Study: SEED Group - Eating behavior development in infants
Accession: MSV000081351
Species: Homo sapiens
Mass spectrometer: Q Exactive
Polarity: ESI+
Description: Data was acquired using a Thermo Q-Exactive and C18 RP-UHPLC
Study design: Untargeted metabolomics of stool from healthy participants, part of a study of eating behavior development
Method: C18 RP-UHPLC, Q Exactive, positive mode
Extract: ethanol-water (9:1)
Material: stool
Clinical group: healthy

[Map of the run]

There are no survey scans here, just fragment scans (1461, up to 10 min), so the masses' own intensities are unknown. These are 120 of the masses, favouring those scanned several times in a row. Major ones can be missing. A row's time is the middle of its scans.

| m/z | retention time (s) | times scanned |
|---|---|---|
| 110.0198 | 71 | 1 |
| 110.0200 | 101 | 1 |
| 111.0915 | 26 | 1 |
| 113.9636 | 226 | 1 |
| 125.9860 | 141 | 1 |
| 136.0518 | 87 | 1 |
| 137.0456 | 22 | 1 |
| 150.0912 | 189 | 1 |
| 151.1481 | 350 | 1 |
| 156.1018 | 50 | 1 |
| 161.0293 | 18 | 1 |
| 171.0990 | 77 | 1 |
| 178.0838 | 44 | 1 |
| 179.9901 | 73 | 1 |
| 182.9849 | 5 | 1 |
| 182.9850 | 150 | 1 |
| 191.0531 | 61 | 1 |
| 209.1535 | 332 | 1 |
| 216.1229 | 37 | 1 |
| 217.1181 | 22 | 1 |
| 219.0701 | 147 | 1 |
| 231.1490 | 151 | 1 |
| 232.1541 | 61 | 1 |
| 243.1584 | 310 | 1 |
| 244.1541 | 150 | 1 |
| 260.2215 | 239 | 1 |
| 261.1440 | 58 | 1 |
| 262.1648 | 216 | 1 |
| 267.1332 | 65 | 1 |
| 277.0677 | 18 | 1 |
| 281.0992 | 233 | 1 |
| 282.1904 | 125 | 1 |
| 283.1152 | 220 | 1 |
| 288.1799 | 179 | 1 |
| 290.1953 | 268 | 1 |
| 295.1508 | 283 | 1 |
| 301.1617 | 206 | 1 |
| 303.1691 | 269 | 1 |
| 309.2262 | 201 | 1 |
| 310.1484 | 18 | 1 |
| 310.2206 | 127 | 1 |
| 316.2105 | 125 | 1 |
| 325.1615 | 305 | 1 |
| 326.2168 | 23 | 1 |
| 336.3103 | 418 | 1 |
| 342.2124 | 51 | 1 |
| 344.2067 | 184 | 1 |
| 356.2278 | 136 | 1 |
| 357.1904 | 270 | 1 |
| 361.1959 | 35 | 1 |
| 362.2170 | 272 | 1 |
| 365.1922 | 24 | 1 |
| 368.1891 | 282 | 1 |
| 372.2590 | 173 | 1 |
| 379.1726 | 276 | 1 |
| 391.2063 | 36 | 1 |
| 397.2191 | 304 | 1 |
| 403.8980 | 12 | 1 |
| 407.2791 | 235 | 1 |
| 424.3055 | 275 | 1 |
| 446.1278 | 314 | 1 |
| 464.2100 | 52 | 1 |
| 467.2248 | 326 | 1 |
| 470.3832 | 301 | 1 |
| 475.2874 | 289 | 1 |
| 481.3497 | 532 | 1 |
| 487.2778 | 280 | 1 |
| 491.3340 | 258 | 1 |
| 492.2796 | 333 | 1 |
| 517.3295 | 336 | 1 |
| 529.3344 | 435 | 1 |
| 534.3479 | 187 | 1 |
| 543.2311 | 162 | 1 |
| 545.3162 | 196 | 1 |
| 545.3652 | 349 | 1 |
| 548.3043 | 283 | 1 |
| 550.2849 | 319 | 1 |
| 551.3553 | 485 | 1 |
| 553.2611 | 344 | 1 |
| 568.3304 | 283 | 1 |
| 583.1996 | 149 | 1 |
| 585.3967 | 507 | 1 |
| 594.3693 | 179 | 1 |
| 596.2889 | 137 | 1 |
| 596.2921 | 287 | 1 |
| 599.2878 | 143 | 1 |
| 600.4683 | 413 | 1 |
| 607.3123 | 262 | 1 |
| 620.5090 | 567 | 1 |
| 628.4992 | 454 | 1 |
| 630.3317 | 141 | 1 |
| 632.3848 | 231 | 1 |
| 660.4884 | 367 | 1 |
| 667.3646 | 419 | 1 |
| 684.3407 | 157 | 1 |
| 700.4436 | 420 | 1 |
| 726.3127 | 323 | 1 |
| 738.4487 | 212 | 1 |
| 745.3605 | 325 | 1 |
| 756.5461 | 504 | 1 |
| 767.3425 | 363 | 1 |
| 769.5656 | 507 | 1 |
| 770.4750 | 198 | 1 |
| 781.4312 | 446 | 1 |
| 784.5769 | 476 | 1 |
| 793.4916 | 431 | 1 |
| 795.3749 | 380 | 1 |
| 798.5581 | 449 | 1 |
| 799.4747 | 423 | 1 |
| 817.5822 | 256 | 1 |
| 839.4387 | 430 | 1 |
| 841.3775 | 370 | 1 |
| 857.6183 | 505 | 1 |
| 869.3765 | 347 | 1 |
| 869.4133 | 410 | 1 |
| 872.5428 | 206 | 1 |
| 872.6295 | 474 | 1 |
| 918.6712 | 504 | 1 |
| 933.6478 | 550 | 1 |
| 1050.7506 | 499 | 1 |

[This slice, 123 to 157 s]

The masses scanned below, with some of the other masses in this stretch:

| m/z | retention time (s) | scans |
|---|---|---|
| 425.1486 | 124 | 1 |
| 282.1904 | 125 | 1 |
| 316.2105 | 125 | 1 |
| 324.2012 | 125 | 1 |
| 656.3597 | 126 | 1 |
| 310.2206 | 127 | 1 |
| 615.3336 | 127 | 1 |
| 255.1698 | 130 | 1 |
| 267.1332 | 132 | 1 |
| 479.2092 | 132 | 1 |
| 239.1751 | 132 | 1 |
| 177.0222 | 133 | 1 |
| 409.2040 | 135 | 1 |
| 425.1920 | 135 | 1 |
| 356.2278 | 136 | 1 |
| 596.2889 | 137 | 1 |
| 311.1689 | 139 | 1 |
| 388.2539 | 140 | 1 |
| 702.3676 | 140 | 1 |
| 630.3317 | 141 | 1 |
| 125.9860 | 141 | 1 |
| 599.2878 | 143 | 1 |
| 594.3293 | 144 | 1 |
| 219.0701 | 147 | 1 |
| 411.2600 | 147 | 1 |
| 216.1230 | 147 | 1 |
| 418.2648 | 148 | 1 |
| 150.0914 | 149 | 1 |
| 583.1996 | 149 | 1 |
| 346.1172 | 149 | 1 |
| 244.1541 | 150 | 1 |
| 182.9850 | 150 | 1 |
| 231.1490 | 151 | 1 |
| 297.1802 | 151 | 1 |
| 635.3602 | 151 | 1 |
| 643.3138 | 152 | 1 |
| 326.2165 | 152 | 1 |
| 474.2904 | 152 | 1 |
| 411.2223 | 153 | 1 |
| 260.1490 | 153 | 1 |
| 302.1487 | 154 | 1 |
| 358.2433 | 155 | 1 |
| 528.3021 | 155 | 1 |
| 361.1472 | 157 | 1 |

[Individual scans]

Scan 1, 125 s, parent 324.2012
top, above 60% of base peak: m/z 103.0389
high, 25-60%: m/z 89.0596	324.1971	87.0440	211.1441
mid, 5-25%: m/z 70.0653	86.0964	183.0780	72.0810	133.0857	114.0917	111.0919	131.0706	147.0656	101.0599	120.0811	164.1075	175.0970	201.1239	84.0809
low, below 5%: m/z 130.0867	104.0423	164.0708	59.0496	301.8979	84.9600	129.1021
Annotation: The ion is C14H30NO7+. This ion alone may not settle the call. (p = 0.93).
Assigned peaks:
- 175.0970 C8H15O4+ (C6H15NO3 lost)
- 164.1075 C10H14NO+
- 164.0708 C9H10NO2+
- 147.0656 C6H11O4+ (C8H19NO3 lost)
- 131.0706 C6H11O3+ (C8H19NO4 lost)
- 130.0867 C6H12NO2+ (C8H18O5 lost)
- 120.0811 C8H10N+
- 114.0917 C6H12NO+
- 103.0389 C4H7O3+
- 101.0599 C5H9O2+
- 89.0596 C4H9O2+
- 87.0440 C4H7O2+
- 86.0964 C5H12N+
- 84.0809 C5H10N+
- 72.0810 C4H10N+
- 70.0653 C4H8N+
- 59.0496 C3H7O+

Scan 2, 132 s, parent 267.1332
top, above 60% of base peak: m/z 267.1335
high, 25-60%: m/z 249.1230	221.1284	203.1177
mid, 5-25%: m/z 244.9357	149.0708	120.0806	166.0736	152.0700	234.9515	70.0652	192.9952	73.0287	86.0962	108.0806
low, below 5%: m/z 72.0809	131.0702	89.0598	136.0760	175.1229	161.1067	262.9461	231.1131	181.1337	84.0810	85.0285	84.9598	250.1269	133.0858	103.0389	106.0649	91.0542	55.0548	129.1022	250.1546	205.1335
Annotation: Tentative composition C13H19N2O4+. (p = 0.61).
Assigned peaks:
- 267.1335 precursor
- 249.1230 C13H17N2O3+ (H2O lost)
- 231.1131 C13H15N2O2+ (2 H2O lost)
- 221.1284 C12H17N2O2+ (CH2O2 lost)
- 205.1335 C12H17N2O+ (CH2O3 lost)
- 203.1177 C12H15N2O+ (CH2O2 + H2O lost)
- 181.1337 C10H17N2O+ (C3H2O3 lost)
- 175.1229 C11H15N2+ (C2H4O4 lost)
- 166.0736 C8H10N2O2+•
- 161.1067 C10H13N2+ (C3H6O4 lost)
- 152.0700 C8H10NO2+ (C5H9NO2 lost)
- 149.0708 C8H9N2O+ (C5H10O3 lost)
- 136.0760 C8H10NO+ (C5H9NO3 lost)
- 131.0702 C6H11O3+ (C7H8N2O lost)
- 129.1022 C6H13N2O+ (C7H6O3 lost)
- 120.0806 C8H10N+ (C5H9NO4 lost)
- 108.0806 C7H10N+ (C6H9NO4 lost)
- 106.0649 C7H8N+ (C6H11NO4 lost)
- 103.0389 C4H7O3+ (C9H12N2O lost)
- 91.0542 C7H7+ (C6H12N2O4 lost)
- 89.0598 C4H9O2+ (C9H10N2O2 lost)
- 86.0962 C5H12N+ (C8H7NO4 lost)
- 85.0285 C4H5O2+ (C9H14N2O2 lost)
- 84.0810 C5H10N+ (C8H9NO4 lost)
- 73.0287 C3H5O2+ (C10H14N2O2 lost)
- 72.0809 C4H10N+ (C9H9NO4 lost)
- 70.0652 C4H8N+ (C9H11NO4 lost)
- 55.0548 C4H7+

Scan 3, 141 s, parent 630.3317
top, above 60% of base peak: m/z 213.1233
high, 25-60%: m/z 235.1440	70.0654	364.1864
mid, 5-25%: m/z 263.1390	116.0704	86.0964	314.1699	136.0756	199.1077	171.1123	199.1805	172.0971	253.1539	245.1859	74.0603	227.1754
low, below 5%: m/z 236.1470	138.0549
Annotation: By mass alone: 172.0971 C8H14NO3+, 171.1123 C8H15N2O2+, 136.0756 C8H10NO+, 116.0704 C5H10NO2+, 86.0964 C5H12N+, 74.0603 C3H8NO+, 70.0654 C4H8N+. Often a marker: 86.0964 (leucine or isoleucine immonium), 70.0654 (proline immonium); isomers are possible. Ranked ion formulas (unconfirmed): C32H48N5O6S+, score 0.15.

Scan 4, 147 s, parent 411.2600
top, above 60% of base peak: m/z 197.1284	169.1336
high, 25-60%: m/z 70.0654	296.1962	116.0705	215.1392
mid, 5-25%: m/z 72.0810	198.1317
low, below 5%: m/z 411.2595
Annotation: Likely formula C20H34N4O5 ([M+H]+, ion C20H35N4O5+). (p = 1.00). Class: Polypeptides.
Assigned peaks:
- 411.2595 precursor
- 296.1962 C15H26N3O3+ (C5H9NO2 lost)
- 215.1392 C10H19N2O3+ (C10H16N2O2 lost)
- 197.1284 C10H17N2O2+
- 169.1336 C9H17N2O+
- 116.0705 C5H10NO2+
- 72.0810 C4H10N+
- 70.0654 C4H8N+
Ranked candidates for C20H34N4O5 [M+H]+:
- CC(C)C(N)C(=O)N1CCCC1C(=O)NC(C(=O)N1CCCC1C(=O)O)C(C)C (in silico) (21%)
- Pro-Val-Val-Pro, CC(C)C(NC(=O)C1CCCN1)C(=O)NC(C(=O)N1CCCC1C(=O)O)C(C)C (4%)
- other (75%)

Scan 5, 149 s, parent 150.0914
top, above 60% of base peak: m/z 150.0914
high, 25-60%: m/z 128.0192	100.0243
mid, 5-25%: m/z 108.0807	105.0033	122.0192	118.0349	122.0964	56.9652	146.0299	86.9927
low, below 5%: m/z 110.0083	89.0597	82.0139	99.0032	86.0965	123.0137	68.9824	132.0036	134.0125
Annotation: Tentative composition C9H12NO+. This scan alone may not settle the call.

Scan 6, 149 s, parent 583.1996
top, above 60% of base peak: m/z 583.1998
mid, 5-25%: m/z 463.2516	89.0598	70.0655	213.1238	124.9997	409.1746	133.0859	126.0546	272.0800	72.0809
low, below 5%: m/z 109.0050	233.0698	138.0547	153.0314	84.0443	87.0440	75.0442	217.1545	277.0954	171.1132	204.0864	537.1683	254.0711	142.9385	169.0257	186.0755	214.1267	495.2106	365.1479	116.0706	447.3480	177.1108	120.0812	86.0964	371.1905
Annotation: By mass alone: 171.1132 C8H15N2O2+, 138.0547 C7H8NO2+, 126.0546 C6H8NO2+, 120.0812 C8H10N+, 116.0706 C5H10NO2+, 89.0598 C4H9O2+, 87.0440 C4H7O2+, 86.0964 C5H12N+, 84.0443 C4H6NO+, 75.0442 C3H7O2+, 72.0809 C4H10N+, 70.0655 C4H8N+. Often a marker: 89.0598 (polyethylene glycol unit), 70.0655 (proline immonium); isomers are possible.

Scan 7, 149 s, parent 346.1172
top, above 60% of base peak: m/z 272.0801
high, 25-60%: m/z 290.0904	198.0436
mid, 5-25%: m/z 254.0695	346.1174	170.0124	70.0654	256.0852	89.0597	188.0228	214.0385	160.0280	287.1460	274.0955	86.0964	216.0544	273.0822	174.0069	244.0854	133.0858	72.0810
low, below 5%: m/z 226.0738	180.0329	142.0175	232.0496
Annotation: Reads as metal adduct ion. (p = 0.62)

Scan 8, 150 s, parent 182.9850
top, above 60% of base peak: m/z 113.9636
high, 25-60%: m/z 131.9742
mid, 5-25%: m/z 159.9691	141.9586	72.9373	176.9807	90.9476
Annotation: Reads as inorganic or metal-containing ion. (p = 0.80)

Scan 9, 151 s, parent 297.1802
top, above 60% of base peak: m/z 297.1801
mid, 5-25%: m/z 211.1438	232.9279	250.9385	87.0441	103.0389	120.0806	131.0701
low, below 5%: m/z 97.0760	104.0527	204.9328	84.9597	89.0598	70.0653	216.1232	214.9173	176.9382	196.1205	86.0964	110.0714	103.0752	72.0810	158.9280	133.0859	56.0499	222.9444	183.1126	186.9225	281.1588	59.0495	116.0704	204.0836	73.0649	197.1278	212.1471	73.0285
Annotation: The ion is C15H25N2O4+. This scan alone may not settle the call. (p = 0.90).
Assigned peaks:
- 297.1801 precursor
- 216.1232 C10H18NO4+ (C5H7N lost)
- 211.1438 C11H19N2O2+ (C4H6O2 lost)
- 197.1278 C10H17N2O2+ (C5H8O2 lost)
- 196.1205 C10H16N2O2+•
- 183.1126 C9H15N2O2+ (C6H10O2 lost)
- 131.0701 C6H11O3+ (C9H14N2O lost)
- 120.0806 C8H10N+ (C7H15NO4 lost)
- 116.0704 C5H10NO2+ (C10H15NO2 lost)
- 103.0752 C5H11O2+ (C10H14N2O2 lost)
- 103.0389 C4H7O3+ (C11H18N2O lost)
- 97.0760 C5H9N2+
- 87.0441 C4H7O2+
- 86.0964 C5H12N+
- 73.0649 C4H9O+
- 73.0285 C3H5O2+
- 72.0810 C4H10N+
- 70.0653 C4H8N+
- 59.0495 C3H7O+
- 56.0499 C3H6N+

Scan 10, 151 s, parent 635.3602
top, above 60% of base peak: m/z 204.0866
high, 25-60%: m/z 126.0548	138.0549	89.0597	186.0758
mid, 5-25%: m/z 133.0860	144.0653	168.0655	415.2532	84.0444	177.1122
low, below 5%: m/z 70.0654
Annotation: Likely formula C26H51NO15 ([M+NH4]+, ion C26H55N2O15+). (p = 0.89). Class: Organooxygen compounds.
Assigned peaks:
- 415.2532 C18H39O10+
- 204.0866 C8H14NO5+
- 186.0758 C8H12NO4+
- 177.1122 C8H17O4+
- 168.0655 C8H10NO3+
- 144.0653 C6H10NO3+
- 138.0549 C7H8NO2+
- 126.0548 C6H8NO2+
- 89.0597 C4H9O2+
- 84.0444 C4H6NO+
- 70.0654 C4H8N+
Ranked candidates for C26H51NO15 [M+NH4]+:
- CC(=O)NC1C(OCCOCCOCCOCCOCCOCCOCCOCCOCCO)OC(CO)C(O)C1O (in silico) (17%)
- other (83%)

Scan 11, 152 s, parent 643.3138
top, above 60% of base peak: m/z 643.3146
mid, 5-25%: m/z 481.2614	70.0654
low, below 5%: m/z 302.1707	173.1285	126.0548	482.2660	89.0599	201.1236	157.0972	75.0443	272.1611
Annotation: Losses from the precursor: C6H10O5 to 481.2614. By mass alone: 173.1285 C8H17N2O2+, 157.0972 C7H13N2O2+, 126.0548 C6H8NO2+, 89.0599 C4H9O2+, 75.0443 C3H7O2+, 70.0654 C4H8N+. Often a marker: 70.0654 (proline immonium); isomers are possible.

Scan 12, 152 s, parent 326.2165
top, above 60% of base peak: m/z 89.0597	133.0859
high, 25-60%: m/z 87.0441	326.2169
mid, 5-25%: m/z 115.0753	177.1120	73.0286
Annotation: Likely formula C14H28O7 ([M+NH4]+, ion C14H32NO7+). (p = 0.93).
Assigned peaks:
- 326.2169 precursor
- 177.1120 C8H17O4+ (C6H15NO3 lost)
- 115.0753 C6H11O2+
- 89.0597 C4H9O2+
- 87.0441 C4H7O2+
- 73.0286 C3H5O2+
Ranked candidates:
- 21-Crown-7, C1COCCOCCOCCOCCOCCOCCO1 as [M+NH4]+ (45%)
- C=COCCOCCOCCOCCOCCOCCO as [M+NH4]+ (12%)
- 2-methyl-1,3,6,9,12,15,18-heptaoxacycloicosane, CC1OCCOCCOCCOCCOCCOCCO1 as [M+NH4]+ (7%)
- NCCOCCOCCOCCOCCOCCOCCO as [M+H]+ (3%)
- other (33%)

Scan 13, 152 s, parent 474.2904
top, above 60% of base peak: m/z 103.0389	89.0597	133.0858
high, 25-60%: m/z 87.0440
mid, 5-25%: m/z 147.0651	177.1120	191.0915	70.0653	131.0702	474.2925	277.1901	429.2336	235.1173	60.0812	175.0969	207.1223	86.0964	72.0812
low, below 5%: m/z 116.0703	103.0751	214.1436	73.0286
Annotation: Likely formula C20H40O11 ([M+NH4]+, ion C20H44NO11+). (p = 0.95).
Assigned peaks:
- 474.2925 precursor
- 429.2336 C18H37O11+ (C2H7N lost)
- 235.1173 C10H19O6+
- 214.1436 C11H20NO3+
- 207.1223 C9H19O5+
- 191.0915 C8H15O5+
- 177.1120 C8H17O4+
- 175.0969 C8H15O4+
- 147.0651 C6H11O4+
- 131.0702 C6H11O3+
- 103.0751 C5H11O2+
- 103.0389 C4H7O3+
- 89.0597 C4H9O2+
- 87.0440 C4H7O2+
- 73.0286 C3H5O2+
Ranked candidates for C20H40O11 [M+NH4]+:
- CCOC(=O)COCCOCCOCCOCCOCCOCCOCCOCCO (in silico) (19%)
- other (81%)

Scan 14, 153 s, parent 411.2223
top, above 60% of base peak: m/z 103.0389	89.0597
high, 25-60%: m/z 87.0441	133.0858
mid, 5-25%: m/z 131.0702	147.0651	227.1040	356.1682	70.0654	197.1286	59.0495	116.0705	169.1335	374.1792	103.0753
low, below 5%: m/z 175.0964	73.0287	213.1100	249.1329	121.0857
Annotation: Likely formula C18H34O10 ([M+H]+, ion C18H35O10+). (p = 0.89).
Assigned peaks:
- 249.1329 C11H21O6+ (C7H14O4 lost)
- 175.0964 C8H15O4+
- 147.0651 C6H11O4+
- 131.0702 C6H11O3+
- 121.0857 C5H13O3+
- 103.0753 C5H11O2+
- 103.0389 C4H7O3+
- 89.0597 C4H9O2+
- 87.0441 C4H7O2+
- 73.0287 C3H5O2+
- 59.0495 C3H7O+
Ranked candidates for C18H34O10 [M+H]+:
- O=C1COCCOCCOCCOCCOCCOCCOCCOCCO1 (in silico) (15%)
- other (85%)

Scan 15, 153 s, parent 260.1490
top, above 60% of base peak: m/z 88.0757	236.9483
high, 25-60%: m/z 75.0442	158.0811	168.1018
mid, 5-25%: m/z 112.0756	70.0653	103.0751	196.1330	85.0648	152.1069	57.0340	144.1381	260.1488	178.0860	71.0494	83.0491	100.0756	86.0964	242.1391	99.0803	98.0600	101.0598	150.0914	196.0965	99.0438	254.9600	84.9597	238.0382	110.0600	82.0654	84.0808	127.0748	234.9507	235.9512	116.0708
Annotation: Likely formula C12H21NO5 ([M+H]+, ion C12H22NO5+). (p = 0.92).
Assigned peaks:
- 260.1488 precursor
- 242.1391 C12H20NO4+ (H2O lost)
- 196.1330 C11H18NO2+ (CH2O2 + H2O lost)
- 196.0965 C10H14NO3+
- 178.0860 C10H12NO2+
- 168.1018 C9H14NO2+ (C3H8O3 lost)
- 158.0811 C7H12NO3+ (C5H10O2 lost)
- 152.1069 C9H14NO+ (C3H8O4 lost)
- 150.0914 C9H12NO+
- 144.1381 C8H18NO+ (C4H4O4 lost)
- 127.0748 C7H11O2+ (C5H11NO3 lost)
- 116.0708 C5H10NO2+ (C7H12O3 lost)
- 112.0756 C6H10NO+ (C6H12O4 lost)
- 110.0600 C6H8NO+ (C6H14O4 lost)
- 103.0751 C5H11O2+ (C7H11NO3 lost)
- 101.0598 C5H9O2+ (C7H13NO3 lost)
- 100.0756 C5H10NO+ (C7H12O4 lost)
- 99.0803 C6H11O+ (C6H11NO4 lost)
- 99.0438 C5H7O2+ (C7H15NO3 lost)
- 98.0600 C5H8NO+ (C7H14O4 lost)
- 88.0757 C4H10NO+ (C8H12O4 lost)
- 86.0964 C5H12N+ (C7H10O5 lost)
- 85.0648 C5H9O+ (C7H13NO4 lost)
- 84.0808 C5H10N+ (C7H12O5 lost)
- 83.0491 C5H7O+ (C7H15NO4 lost)
- 82.0654 C5H8N+ (C7H14O5 lost)
- 75.0442 C3H7O2+ (C9H15NO3 lost)
- 71.0494 C4H7O+ (C8H15NO4 lost)
- 70.0653 C4H8N+ (C8H14O5 lost)
- 57.0340 C3H5O+

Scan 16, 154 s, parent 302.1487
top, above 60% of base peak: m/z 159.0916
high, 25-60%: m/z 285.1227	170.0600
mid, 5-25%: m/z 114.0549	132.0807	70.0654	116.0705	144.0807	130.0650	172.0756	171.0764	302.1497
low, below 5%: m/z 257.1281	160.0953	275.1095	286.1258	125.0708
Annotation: Tentative: trp-pro (C16H19N3O3, [M+H]+), NC(Cc1c[nH]c2ccccc12)C(=O)N1CCCC1C(=O)O, or a close isomer. Compound class: Organic acids and derivatives > Carboxylic acids and derivatives.
Assigned peaks:
- 302.1497 precursor
- 285.1227 C16H17N2O3+ (NH3 lost)
- 257.1281 C15H17N2O2+ (CH3NO lost)
- 170.0600 C11H8NO+ (C5H12N2O2 lost)
- 159.0916 C10H11N2+ (C6H9NO3 lost)
- 144.0807 C10H10N+ (C6H10N2O3 lost)
- 132.0807 C9H10N+ (C7H10N2O3 lost)

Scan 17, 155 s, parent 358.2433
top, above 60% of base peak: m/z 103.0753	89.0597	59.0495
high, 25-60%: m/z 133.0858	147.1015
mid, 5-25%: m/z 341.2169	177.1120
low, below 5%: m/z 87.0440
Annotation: Likely COCCOCCOCCOCCOCCOCCOCCO (C15H32O8, [M+NH4]+). (p = 0.79).
Assigned peaks:
- 341.2169 C15H33O8+ (NH3 lost)
- 177.1120 C8H17O4+
- 147.1015 C7H15O3+ (*CCOCCOCCOC)
- 103.0753 C5H11O2+ (*CCOCCOC)
- 89.0597 C4H9O2+
- 87.0440 C4H7O2+
- 59.0495 C3H7O+
Ranked candidates for C15H32O8 [M+NH4]+:
- COCCOCCOCCOCCOCCOCCOCCO (79%)
- other (21%)

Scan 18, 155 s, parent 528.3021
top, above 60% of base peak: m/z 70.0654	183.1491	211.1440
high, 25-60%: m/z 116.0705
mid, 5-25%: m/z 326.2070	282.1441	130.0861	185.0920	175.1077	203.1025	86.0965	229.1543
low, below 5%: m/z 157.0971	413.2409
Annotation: Likely formula C24H41N5O8 ([M+H]+, ion C24H42N5O8+). (p = 1.00). Class: Polypeptides.
Assigned peaks:
- 326.2070 C16H28N3O4+
- 282.1441 C13H20N3O4+
- 229.1543 C11H21N2O3+
- 211.1440 C11H19N2O2+
- 203.1025 C8H15N2O4+
- 185.0920 C8H13N2O3+
- 183.1491 C10H19N2O+
- 175.1077 C7H15N2O3+
- 157.0971 C7H13N2O2+
- 130.0861 C6H12NO2+
- 116.0705 C5H10NO2+
- 86.0965 C5H12N+
- 70.0654 C4H8N+

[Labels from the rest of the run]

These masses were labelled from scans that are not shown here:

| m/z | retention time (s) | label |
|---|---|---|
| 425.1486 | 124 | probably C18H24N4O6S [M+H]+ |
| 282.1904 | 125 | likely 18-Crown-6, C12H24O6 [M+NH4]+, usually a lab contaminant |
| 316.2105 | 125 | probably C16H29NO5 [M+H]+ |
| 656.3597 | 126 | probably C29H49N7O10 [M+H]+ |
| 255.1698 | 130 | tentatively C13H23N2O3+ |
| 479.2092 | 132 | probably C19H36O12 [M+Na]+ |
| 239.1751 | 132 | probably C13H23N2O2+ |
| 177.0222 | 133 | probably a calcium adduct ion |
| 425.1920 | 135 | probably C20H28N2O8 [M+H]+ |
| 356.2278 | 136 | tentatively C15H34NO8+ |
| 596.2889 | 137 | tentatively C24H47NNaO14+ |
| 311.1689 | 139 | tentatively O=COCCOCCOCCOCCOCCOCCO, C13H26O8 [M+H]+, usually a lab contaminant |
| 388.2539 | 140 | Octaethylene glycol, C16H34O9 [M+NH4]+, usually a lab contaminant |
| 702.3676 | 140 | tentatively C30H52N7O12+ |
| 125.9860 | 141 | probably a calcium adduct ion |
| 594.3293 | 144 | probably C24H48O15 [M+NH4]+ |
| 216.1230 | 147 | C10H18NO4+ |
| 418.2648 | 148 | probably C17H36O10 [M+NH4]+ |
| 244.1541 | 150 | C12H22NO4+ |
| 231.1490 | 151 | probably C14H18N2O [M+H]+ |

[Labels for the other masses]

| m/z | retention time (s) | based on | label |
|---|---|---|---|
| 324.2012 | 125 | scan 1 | probably C14H30NO7+ |
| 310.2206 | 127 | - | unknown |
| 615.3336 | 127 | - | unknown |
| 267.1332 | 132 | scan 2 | tentatively C13H19N2O4+ |
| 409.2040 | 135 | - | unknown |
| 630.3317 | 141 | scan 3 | unknown |
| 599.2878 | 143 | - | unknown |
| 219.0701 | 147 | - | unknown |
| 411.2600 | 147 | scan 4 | probably C20H34N4O5 [M+H]+ |
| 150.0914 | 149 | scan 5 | tentatively C9H12NO+ |
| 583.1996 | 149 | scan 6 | unknown |
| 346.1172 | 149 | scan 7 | probably a metal adduct ion |
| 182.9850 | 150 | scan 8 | probably an inorganic or metal-containing ion |
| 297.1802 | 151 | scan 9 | probably C15H25N2O4+ |
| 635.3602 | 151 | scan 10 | probably C26H51NO15 [M+NH4]+ |
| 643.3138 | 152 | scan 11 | unknown |
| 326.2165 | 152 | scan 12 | probably C14H28O7 [M+NH4]+ |
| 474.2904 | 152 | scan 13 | probably C20H40O11 [M+NH4]+ |
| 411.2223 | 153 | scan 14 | probably C18H34O10 [M+H]+ |
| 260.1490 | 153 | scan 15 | probably C12H21NO5 [M+H]+ |
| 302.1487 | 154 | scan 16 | tentatively trp-pro or an isomer, C16H19N3O3 [M+H]+ |
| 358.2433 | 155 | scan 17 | likely COCCOCCOCCOCCOCCOCCOCCO, C15H32O8 [M+NH4]+, usually a lab contaminant |
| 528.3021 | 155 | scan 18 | probably C24H41N5O8 [M+H]+ |
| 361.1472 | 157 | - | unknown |